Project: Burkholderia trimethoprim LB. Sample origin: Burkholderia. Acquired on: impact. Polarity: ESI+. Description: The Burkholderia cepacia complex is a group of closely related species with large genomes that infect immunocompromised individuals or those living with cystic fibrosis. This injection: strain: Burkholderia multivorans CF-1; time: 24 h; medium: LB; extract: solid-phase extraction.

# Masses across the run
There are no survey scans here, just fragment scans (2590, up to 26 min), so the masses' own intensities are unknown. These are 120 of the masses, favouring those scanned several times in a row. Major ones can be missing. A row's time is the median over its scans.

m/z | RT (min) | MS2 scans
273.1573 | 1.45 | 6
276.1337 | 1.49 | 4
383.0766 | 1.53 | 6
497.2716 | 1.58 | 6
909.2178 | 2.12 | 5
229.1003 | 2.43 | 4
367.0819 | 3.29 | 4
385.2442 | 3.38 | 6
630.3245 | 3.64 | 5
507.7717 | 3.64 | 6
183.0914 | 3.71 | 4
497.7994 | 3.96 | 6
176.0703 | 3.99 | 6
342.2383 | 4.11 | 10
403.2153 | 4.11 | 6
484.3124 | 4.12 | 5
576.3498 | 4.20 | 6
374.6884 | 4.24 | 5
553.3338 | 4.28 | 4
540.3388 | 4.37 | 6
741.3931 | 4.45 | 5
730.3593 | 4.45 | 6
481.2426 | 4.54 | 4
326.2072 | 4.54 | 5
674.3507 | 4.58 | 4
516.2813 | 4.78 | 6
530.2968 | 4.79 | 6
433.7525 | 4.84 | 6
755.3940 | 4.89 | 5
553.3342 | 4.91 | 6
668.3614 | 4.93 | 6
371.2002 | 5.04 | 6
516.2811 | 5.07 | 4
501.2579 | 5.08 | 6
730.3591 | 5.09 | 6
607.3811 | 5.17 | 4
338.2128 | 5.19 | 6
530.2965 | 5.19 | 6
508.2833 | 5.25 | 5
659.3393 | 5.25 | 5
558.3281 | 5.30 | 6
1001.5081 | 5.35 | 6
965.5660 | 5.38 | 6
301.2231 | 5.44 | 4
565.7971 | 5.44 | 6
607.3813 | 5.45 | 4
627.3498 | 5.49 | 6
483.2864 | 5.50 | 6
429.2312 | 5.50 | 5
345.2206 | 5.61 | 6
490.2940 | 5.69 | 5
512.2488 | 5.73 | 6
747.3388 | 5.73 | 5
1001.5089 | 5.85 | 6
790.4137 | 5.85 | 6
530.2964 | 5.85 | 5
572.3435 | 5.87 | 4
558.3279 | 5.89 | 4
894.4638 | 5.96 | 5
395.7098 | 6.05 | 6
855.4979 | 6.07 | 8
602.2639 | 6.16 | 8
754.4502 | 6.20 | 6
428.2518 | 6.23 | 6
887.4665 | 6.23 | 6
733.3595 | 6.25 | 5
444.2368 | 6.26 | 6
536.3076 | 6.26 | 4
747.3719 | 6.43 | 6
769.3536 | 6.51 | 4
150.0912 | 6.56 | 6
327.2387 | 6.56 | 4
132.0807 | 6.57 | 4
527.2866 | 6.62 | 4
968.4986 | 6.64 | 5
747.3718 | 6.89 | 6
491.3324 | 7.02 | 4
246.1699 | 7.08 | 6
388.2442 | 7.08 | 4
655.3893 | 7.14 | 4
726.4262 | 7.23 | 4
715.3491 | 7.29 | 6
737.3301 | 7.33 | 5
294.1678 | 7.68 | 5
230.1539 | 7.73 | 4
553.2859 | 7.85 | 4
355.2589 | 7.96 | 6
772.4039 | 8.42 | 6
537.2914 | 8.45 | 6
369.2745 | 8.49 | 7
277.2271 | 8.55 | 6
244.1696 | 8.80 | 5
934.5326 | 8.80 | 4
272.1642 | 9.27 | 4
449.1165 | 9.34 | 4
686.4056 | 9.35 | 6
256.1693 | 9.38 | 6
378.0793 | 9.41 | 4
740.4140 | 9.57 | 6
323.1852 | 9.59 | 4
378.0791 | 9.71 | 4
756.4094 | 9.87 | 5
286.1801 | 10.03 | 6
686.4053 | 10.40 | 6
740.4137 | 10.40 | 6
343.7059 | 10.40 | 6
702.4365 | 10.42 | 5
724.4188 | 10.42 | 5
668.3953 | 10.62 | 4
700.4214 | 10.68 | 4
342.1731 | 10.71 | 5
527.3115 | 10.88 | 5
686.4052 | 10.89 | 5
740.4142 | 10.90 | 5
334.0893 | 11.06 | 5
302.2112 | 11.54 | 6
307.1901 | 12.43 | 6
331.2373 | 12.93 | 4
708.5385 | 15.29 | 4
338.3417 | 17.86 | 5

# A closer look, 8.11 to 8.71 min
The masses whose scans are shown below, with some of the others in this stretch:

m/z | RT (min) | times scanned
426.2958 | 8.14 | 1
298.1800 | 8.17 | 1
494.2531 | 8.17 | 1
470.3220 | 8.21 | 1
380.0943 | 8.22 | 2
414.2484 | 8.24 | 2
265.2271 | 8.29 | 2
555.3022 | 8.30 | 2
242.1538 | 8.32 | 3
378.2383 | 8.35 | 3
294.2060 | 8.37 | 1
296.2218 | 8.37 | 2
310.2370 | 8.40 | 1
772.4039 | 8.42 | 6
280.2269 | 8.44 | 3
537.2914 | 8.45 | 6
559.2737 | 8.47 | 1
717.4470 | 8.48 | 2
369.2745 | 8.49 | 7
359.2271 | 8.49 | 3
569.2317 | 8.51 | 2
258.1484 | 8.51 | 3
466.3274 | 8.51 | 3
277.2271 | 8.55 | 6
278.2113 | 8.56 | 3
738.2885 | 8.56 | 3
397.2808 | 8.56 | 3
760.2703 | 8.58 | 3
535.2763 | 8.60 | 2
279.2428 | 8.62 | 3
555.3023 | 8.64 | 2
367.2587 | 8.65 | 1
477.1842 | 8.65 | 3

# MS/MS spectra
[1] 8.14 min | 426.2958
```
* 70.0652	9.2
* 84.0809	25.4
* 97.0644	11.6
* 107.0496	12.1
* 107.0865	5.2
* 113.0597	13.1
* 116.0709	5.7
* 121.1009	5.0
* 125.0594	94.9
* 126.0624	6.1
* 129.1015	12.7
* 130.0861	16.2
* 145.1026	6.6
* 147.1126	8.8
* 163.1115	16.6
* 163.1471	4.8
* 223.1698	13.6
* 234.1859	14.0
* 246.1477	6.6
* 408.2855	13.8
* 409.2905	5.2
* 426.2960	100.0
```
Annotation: Tentative composition C22H40N3O5+.
Fragment ions:
  70.0652 C4H8N+
  84.0809 C5H10N+
  97.0644 C6H9O+
  107.0496 C7H7O+
  113.0597 C6H9O2+
  116.0709 C5H10NO2+
  121.1009 C9H13+
  125.0594 C7H9O2+
  129.1015 C6H13N2O+
  130.0861 C6H12NO2+
  147.1126 C6H15N2O2+
  163.1115 C11H15O+
  163.1471 C12H19+
  223.1698 C14H23O2+
  234.1859 C15H24NO+
  408.2855 C22H38N3O4+
  426.2960 C22H40N3O5+ precursor

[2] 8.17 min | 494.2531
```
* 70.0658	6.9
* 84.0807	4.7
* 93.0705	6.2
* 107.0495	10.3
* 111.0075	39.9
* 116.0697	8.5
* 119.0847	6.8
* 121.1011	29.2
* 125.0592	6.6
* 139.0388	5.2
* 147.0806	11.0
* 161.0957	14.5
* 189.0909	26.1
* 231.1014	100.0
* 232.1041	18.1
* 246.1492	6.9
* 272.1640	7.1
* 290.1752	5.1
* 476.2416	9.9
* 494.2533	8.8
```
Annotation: Formula only (level 4): ion C29H36NO6+; adduct uncertain.
Fragment ions:
  70.0658 C4H8N+
  84.0807 C5H10N+
  93.0705 C7H9+
  107.0495 C7H7O+
  111.0075 C5H3O3+
  116.0697 C5H10NO2+
  119.0847 C9H11+
  121.1011 C9H13+
  125.0592 C7H9O2+
  139.0388 C7H7O3+
  147.0806 C10H11O+
  161.0957 C11H13O+
  189.0909 C12H13O2+
  231.1014 C14H15O3+
  246.1492 C15H20NO2+
  272.1640 C17H22NO2+
  290.1752 C17H24NO3+
  476.2416 C29H34NO5+
  494.2533 C29H36NO6+ precursor

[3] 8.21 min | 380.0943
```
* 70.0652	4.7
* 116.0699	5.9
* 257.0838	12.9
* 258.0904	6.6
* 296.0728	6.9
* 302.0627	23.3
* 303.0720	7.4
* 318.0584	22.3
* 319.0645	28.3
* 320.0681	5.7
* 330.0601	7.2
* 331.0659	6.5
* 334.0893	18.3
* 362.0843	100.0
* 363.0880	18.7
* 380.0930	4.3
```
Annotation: Likely formula C21H17NO4S ([M+H]+, ion C21H18NO4S+).
Fragment ions:
  70.0652 C4H8N+
  116.0699 C5H10NO2+
  257.0838 C18H11NO+•
  258.0904 C18H12NO+
  302.0627 C19H12NOS+
  318.0584 C19H12NO2S+
  334.0893 C20H16NO2S+
  362.0843 C21H16NO3S+
  380.0930 C21H18NO4S+ precursor

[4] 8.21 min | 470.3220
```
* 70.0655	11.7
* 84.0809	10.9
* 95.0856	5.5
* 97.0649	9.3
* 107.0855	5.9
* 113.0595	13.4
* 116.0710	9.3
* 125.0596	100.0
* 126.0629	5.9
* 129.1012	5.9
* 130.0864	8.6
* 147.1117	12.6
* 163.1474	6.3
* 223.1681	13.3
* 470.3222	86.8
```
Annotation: Fragments with one fitting formula: 130.0864 C6H12NO2+, 125.0596 C7H9O2+, 116.0710 C5H10NO2+, 113.0595 C6H9O2+, 107.0855 C8H11+, 97.0649 C6H9O+, 95.0856 C7H11+, 84.0809 C5H10N+, 70.0655 C4H8N+.

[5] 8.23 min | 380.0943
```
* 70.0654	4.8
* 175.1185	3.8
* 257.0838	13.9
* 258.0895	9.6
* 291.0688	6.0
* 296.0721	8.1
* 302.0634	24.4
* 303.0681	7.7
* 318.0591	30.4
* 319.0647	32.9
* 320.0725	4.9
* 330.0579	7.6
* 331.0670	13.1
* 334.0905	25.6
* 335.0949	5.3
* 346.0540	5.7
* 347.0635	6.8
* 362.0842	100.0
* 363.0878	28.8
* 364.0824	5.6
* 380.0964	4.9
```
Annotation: Likely formula C21H17NO4S ([M+H]+, ion C21H18NO4S+).
Fragment ions:
  70.0654 C4H8N+
  257.0838 C18H11NO+•
  291.0688 C15H15O4S+
  302.0634 C19H12NOS+
  318.0591 C19H12NO2S+
  330.0579 C20H12NO2S+
  331.0670 C20H13NO2S+•
  346.0540 C20H12NO3S+
  362.0842 C21H16NO3S+
  380.0964 C21H18NO4S+ precursor

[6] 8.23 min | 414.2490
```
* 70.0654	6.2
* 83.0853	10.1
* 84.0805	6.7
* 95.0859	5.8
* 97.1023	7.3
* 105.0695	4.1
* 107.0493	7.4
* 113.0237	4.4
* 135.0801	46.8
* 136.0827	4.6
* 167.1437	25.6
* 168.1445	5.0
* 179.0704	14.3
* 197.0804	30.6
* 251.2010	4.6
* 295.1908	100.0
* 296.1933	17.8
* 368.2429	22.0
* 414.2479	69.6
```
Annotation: Likely formula C21H35NO7 ([M+H]+, ion C21H36NO7+).
Fragment ions:
  70.0654 C4H8N+
  83.0853 C6H11+
  84.0805 C5H10N+
  95.0859 C7H11+
  105.0695 C8H9+
  107.0493 C7H7O+
  113.0237 C5H5O3+
  135.0801 C9H11O+
  167.1437 C11H19O+
  179.0704 C10H11O3+
  197.0804 C10H13O4+
  251.2010 C16H27O2+
  295.1908 C17H27O4+
  368.2429 C20H34NO5+
  414.2479 C21H36NO7+ precursor

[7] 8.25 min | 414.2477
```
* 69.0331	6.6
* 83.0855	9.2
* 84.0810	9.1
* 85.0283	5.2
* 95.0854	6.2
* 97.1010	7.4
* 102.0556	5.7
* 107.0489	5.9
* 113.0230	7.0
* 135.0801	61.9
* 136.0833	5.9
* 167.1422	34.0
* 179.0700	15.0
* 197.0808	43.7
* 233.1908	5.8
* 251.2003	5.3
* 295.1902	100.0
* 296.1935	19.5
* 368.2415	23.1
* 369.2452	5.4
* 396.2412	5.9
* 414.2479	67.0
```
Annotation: The ion is C21H36NO7+.
Fragment ions:
  69.0331 C4H5O+
  83.0855 C6H11+
  84.0810 C5H10N+
  85.0283 C4H5O2+
  95.0854 C7H11+
  97.1010 C7H13+
  102.0556 C4H8NO2+
  107.0489 C7H7O+
  113.0230 C5H5O3+
  135.0801 C9H11O+
  167.1422 C11H19O+
  179.0700 C10H11O3+
  197.0808 C10H13O4+
  233.1908 C16H25O+
  251.2003 C16H27O2+
  295.1902 C17H27O4+
  414.2479 C21H36NO7+ precursor

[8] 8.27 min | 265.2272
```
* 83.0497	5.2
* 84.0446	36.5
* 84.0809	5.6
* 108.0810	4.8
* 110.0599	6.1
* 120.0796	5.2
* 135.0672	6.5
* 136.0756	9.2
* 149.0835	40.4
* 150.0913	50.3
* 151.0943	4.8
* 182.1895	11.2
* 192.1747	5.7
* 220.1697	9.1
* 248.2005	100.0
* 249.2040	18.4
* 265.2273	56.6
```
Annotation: C16H29N2O+ fits the precursor's mass; [M+H]+ of C16H28N2O. Structure not assigned.
Fragment ions:
  83.0497 C5H7O+
  84.0446 C4H6NO+
  84.0809 C5H10N+
  108.0810 C7H10N+
  110.0599 C6H8NO+
  136.0756 C8H10NO+
  149.0835 C9H11NO+•
  150.0913 C9H12NO+
  182.1895 C12H24N+
  192.1747 C13H22N+
  220.1697 C14H22NO+
  248.2005 C16H26NO+
  265.2273 C16H29N2O+ precursor

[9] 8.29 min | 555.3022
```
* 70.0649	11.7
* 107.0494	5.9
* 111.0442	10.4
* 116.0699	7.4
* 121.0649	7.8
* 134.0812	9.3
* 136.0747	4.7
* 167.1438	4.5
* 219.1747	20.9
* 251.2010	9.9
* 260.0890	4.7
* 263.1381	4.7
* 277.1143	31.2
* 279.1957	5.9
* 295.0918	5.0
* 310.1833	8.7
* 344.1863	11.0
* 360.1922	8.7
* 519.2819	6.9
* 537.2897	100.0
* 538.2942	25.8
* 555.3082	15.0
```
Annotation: Fragments with one fitting formula: 134.0812 C5H12NO3+, 121.0649 C8H9O+, 111.0442 C6H7O2+, 107.0494 C7H7O+, 70.0649 C4H8N+.

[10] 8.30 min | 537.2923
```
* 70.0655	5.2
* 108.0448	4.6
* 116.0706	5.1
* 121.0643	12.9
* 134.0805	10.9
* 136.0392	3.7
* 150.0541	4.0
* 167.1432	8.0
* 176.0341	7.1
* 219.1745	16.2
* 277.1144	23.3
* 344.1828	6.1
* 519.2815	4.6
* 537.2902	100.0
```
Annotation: Candidate ion formulas, none certain: C26H41N4O8+, score 0.09. Losses from the precursor: H2O to 519.2815. Fragments with one fitting formula: 167.1432 C11H19O+, 121.0643 C8H9O+, 116.0706 C5H10NO2+, 108.0448 C6H6NO+, 70.0655 C4H8N+.

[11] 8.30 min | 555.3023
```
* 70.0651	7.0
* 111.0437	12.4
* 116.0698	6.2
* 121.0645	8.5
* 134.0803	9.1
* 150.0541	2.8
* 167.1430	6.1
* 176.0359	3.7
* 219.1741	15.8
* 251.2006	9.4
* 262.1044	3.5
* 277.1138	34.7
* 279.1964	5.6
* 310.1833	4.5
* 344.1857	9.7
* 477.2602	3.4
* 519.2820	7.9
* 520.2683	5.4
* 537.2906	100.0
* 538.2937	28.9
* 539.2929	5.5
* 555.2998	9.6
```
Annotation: Candidate ion formulas, none certain: C26H43N4O9+, score 0.20. Fragments with one fitting formula: 167.1430 C11H19O+, 121.0645 C8H9O+, 111.0437 C6H7O2+, 70.0651 C4H8N+.

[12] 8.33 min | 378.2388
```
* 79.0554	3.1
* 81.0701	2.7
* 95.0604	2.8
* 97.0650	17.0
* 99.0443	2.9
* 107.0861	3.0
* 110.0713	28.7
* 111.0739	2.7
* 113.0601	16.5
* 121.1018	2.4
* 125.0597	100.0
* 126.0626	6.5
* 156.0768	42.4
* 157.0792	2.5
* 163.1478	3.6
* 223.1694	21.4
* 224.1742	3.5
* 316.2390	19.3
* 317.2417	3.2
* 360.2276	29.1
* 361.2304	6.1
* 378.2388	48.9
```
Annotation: Likely formula C20H31N3O4 ([M+H]+, ion C20H32N3O4+). Class: Carboxylic acids and derivatives.
Fragment ions:
  97.0650 C6H9O+
  110.0713 C5H8N3+
  113.0601 C6H9O2+
  125.0597 C7H9O2+
  156.0768 C6H10N3O2+
  223.1694 C14H23O2+
  316.2390 C19H30N3O+
  360.2276 C20H30N3O3+
  378.2388 C20H32N3O4+ precursor

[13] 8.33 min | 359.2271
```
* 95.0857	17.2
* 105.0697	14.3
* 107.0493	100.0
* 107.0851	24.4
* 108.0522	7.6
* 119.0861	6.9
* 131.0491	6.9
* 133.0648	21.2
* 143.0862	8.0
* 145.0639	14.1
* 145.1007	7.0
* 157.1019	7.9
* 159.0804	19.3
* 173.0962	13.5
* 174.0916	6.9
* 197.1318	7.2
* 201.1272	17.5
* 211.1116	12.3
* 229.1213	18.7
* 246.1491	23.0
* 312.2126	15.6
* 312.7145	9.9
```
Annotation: Fragments with one fitting formula: 145.1007 C11H13+, 107.0851 C8H11+, 107.0493 C7H7O+, 105.0697 C8H9+, 95.0857 C7H11+.

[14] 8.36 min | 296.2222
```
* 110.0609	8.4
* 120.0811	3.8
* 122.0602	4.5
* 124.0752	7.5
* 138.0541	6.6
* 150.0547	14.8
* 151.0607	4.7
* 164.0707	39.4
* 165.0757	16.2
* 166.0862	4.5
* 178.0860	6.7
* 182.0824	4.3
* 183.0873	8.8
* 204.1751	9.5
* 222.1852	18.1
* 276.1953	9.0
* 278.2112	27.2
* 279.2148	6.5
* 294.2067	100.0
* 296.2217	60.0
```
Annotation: Likely formula C17H29NO3 ([M+H]+, ion C17H30NO3+).

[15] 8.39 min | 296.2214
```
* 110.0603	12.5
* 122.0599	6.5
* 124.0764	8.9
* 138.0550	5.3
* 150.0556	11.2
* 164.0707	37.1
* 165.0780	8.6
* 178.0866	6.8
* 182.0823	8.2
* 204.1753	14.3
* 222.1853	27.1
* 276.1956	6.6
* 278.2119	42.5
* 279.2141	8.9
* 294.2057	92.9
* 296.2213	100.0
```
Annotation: Likely formula C17H29NO3 ([M+H]+, ion C17H30NO3+).

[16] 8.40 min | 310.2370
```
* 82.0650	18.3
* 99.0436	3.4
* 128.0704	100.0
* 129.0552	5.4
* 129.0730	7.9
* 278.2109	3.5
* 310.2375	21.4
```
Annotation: Tentative composition C18H32NO3+.
Fragment ions:
  82.0650 C5H8N+
  128.0704 C6H10NO2+
  129.0552 C6H9O3+
  310.2375 C18H32NO3+ precursor

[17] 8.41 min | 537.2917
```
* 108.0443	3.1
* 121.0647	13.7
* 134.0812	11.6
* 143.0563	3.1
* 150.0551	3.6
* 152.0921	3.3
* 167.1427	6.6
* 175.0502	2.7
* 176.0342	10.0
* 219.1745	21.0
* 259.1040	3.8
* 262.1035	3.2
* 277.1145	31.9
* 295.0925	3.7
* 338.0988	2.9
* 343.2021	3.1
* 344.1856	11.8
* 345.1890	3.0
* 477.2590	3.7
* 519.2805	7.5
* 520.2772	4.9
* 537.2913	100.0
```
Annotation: Candidate ion formulas, none certain: C26H41N4O8+, score 0.31. Losses from the precursor: H2O to 519.2805. Fragments with one fitting formula: 167.1427 C11H19O+, 152.0921 C5H14NO4+, 134.0812 C5H12NO3+, 121.0647 C8H9O+, 108.0443 C6H6NO+.

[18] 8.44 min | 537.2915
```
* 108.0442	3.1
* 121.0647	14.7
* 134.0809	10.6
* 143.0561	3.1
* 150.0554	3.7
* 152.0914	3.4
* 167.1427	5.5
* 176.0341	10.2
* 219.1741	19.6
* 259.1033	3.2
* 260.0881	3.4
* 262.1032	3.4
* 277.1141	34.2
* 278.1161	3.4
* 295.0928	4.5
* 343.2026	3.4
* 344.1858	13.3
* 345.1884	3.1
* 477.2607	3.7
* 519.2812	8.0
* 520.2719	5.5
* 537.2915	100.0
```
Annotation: Candidate ion formulas, none certain: C26H41N4O8+, score 0.56. Top candidate: [M+H]+ of C26H40N4O8. Under C26H41N4O8+: assigned ions: 519.2812 C26H39N4O7+, 477.2607 C25H37N2O7+, 344.1858 C20H26NO4+, 295.0928 C13H15N2O6+, 277.1141 C9H17N4O6+, 262.1032 C9H16N3O6+, 260.0881 C9H14N3O6+, 259.1033 C9H15N4O5+, 219.1741 C15H23O+, 176.0341 C9H6NO3+, 167.1427 C11H19O+, 152.0914 C5H14NO4+, 150.0554 C8H8NO2+, 143.0561 C4H7N4O2+, 134.0809 C5H12NO3+, 121.0647 C8H9O+, 108.0442 C6H6NO+. Losses from the precursor: H2O to 519.2812.

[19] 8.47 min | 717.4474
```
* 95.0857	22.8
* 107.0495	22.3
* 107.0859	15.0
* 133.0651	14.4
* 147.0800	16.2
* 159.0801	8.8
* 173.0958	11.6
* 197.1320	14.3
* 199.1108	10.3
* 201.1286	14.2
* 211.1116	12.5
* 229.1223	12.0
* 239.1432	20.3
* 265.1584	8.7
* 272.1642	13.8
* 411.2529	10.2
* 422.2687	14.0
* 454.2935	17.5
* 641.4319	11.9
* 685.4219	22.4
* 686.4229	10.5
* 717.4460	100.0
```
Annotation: Losses from the precursor: CH4O to 685.4219. Fragments with one fitting formula: 147.0800 C10H11O+, 107.0859 C8H11+, 107.0495 C7H7O+, 95.0857 C7H11+.

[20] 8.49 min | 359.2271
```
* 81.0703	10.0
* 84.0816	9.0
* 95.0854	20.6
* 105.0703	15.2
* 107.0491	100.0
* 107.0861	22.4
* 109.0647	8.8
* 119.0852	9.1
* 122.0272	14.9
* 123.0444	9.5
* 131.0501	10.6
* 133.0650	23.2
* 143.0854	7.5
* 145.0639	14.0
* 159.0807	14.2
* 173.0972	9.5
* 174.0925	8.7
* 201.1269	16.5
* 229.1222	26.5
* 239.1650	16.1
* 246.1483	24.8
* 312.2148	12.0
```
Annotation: Fragments with one fitting formula: 143.0854 C11H11+, 123.0444 C7H7O2+, 119.0852 C9H11+, 109.0647 C7H9O+, 107.0491 C7H7O+, 105.0703 C8H9+, 95.0854 C7H11+, 81.0703 C6H9+.

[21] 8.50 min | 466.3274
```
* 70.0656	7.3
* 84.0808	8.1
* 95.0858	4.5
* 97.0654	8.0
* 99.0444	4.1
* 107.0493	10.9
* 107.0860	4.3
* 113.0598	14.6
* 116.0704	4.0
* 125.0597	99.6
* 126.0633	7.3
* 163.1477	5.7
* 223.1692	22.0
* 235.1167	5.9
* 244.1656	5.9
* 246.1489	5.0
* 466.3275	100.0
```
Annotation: Candidate ion formulas, none certain: C25H44N3O5+, score 0.63; C23H49NO6P+, score 0.11. Top candidate: [M+H]+ of C25H43N3O5. Under C25H44N3O5+: fragments: 246.1489 C15H20NO2+, 244.1656 C11H22N3O3+, 223.1692 C14H23O2+, 163.1477 C12H19+, 125.0597 C7H9O2+, 113.0598 C6H9O2+, 107.0860 C8H11+, 107.0493 C7H7O+, 99.0444 C5H7O2+, 97.0654 C6H9O+, 95.0858 C7H11+, 84.0808 C5H10N+, 70.0656 C4H8N+.

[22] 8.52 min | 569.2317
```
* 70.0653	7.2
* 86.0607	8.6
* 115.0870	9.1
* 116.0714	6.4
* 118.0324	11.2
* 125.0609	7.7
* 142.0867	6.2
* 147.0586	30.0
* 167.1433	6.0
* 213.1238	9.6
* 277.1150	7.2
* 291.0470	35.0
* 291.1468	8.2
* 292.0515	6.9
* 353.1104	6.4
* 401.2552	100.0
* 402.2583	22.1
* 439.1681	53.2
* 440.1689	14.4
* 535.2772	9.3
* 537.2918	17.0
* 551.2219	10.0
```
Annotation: Losses from the precursor: H2O to 551.2219. Fragments with one fitting formula: 167.1433 C11H19O+, 142.0867 C7H12NO2+, 115.0870 C5H11N2O+, 70.0653 C4H8N+.

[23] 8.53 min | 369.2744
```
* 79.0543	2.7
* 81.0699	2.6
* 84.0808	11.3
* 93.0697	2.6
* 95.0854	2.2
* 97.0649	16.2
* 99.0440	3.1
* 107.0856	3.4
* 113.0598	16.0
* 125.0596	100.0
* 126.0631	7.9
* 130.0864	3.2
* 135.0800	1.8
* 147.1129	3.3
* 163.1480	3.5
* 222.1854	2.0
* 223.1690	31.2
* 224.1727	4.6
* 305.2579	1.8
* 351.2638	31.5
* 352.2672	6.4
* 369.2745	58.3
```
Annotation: Likely formula C20H36N2O4 ([M+H]+, ion C20H37N2O4+).
Fragment ions:
  84.0808 C5H10N+
  97.0649 C6H9O+
  113.0598 C6H9O2+
  125.0596 C7H9O2+
  223.1690 C14H23O2+
  351.2638 C20H35N2O3+
  369.2745 C20H37N2O4+ precursor

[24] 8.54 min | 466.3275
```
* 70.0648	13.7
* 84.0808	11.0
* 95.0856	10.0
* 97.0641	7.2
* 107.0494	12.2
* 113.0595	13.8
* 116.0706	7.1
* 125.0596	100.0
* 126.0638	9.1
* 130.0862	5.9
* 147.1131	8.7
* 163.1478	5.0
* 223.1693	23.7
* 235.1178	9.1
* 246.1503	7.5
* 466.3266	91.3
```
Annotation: Candidate ion formulas, none certain: C25H44N3O5+, score 0.14. Fragments with one fitting formula: 147.1131 C6H15N2O2+, 130.0862 C6H12NO2+, 125.0596 C7H9O2+, 116.0706 C5H10NO2+, 113.0595 C6H9O2+, 107.0494 C7H7O+, 95.0856 C7H11+, 84.0808 C5H10N+, 70.0648 C4H8N+.

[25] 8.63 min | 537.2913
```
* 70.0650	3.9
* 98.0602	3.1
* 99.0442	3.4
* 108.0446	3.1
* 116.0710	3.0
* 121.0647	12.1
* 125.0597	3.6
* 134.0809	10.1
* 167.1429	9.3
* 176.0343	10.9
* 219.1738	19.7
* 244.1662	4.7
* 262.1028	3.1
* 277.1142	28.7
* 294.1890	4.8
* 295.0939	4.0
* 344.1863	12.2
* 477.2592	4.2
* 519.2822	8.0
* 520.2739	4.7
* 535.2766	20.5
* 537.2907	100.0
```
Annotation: Candidate ion formulas, none certain: C26H41N4O8+, score 0.45. Losses from the precursor: H2O to 519.2822. Fragments with one fitting formula: 167.1429 C11H19O+, 134.0809 C5H12NO3+, 125.0597 C7H9O2+, 121.0647 C8H9O+, 116.0710 C5H10NO2+, 108.0446 C6H6NO+, 99.0442 C5H7O2+, 98.0602 C5H8NO+, 70.0650 C4H8N+.

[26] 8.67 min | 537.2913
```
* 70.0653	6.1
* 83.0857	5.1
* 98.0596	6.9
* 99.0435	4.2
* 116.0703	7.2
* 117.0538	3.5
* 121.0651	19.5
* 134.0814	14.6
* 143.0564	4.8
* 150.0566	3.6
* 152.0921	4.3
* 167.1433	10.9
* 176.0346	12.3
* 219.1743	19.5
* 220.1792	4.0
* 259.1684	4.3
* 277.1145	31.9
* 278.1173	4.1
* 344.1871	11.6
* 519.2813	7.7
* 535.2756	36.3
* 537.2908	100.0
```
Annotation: Candidate ion formulas, none certain: C26H41N4O8+, score 0.47. Losses from the precursor: H2O to 519.2813. Fragments with one fitting formula: 167.1433 C11H19O+, 152.0921 C5H14NO4+, 134.0814 C5H12NO3+, 121.0651 C8H9O+, 116.0703 C5H10NO2+, 99.0435 C5H7O2+, 98.0596 C5H8NO+, 83.0857 C6H11+, 70.0653 C4H8N+.

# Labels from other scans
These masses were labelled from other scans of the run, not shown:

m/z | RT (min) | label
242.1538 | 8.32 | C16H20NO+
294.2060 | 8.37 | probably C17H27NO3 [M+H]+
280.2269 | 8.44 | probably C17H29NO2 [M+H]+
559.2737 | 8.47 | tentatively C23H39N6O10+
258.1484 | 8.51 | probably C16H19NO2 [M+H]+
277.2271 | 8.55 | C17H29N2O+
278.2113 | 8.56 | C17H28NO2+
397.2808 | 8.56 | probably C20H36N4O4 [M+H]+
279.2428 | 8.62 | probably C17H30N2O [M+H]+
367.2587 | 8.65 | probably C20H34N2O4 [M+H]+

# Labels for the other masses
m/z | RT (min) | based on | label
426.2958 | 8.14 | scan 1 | tentatively C22H40N3O5+
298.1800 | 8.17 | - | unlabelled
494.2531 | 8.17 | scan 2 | C29H36NO6+
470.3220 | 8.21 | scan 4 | unlabelled
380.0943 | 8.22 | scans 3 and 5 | probably C21H17NO4S [M+H]+
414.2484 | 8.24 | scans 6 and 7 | probably C21H35NO7 [M+H]+
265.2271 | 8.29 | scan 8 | probably C16H28N2O [M+H]+
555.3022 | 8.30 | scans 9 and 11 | unlabelled
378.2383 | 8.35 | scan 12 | probably C20H31N3O4 [M+H]+
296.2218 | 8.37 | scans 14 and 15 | probably C17H29NO3 [M+H]+
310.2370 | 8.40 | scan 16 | tentatively C18H32NO3+
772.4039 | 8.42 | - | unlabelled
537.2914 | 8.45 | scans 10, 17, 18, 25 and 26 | unlabelled
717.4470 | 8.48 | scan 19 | unlabelled
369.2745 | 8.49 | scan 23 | probably C20H36N2O4 [M+H]+
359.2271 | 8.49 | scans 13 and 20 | unlabelled
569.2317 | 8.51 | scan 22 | unlabelled
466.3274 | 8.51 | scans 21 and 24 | unlabelled
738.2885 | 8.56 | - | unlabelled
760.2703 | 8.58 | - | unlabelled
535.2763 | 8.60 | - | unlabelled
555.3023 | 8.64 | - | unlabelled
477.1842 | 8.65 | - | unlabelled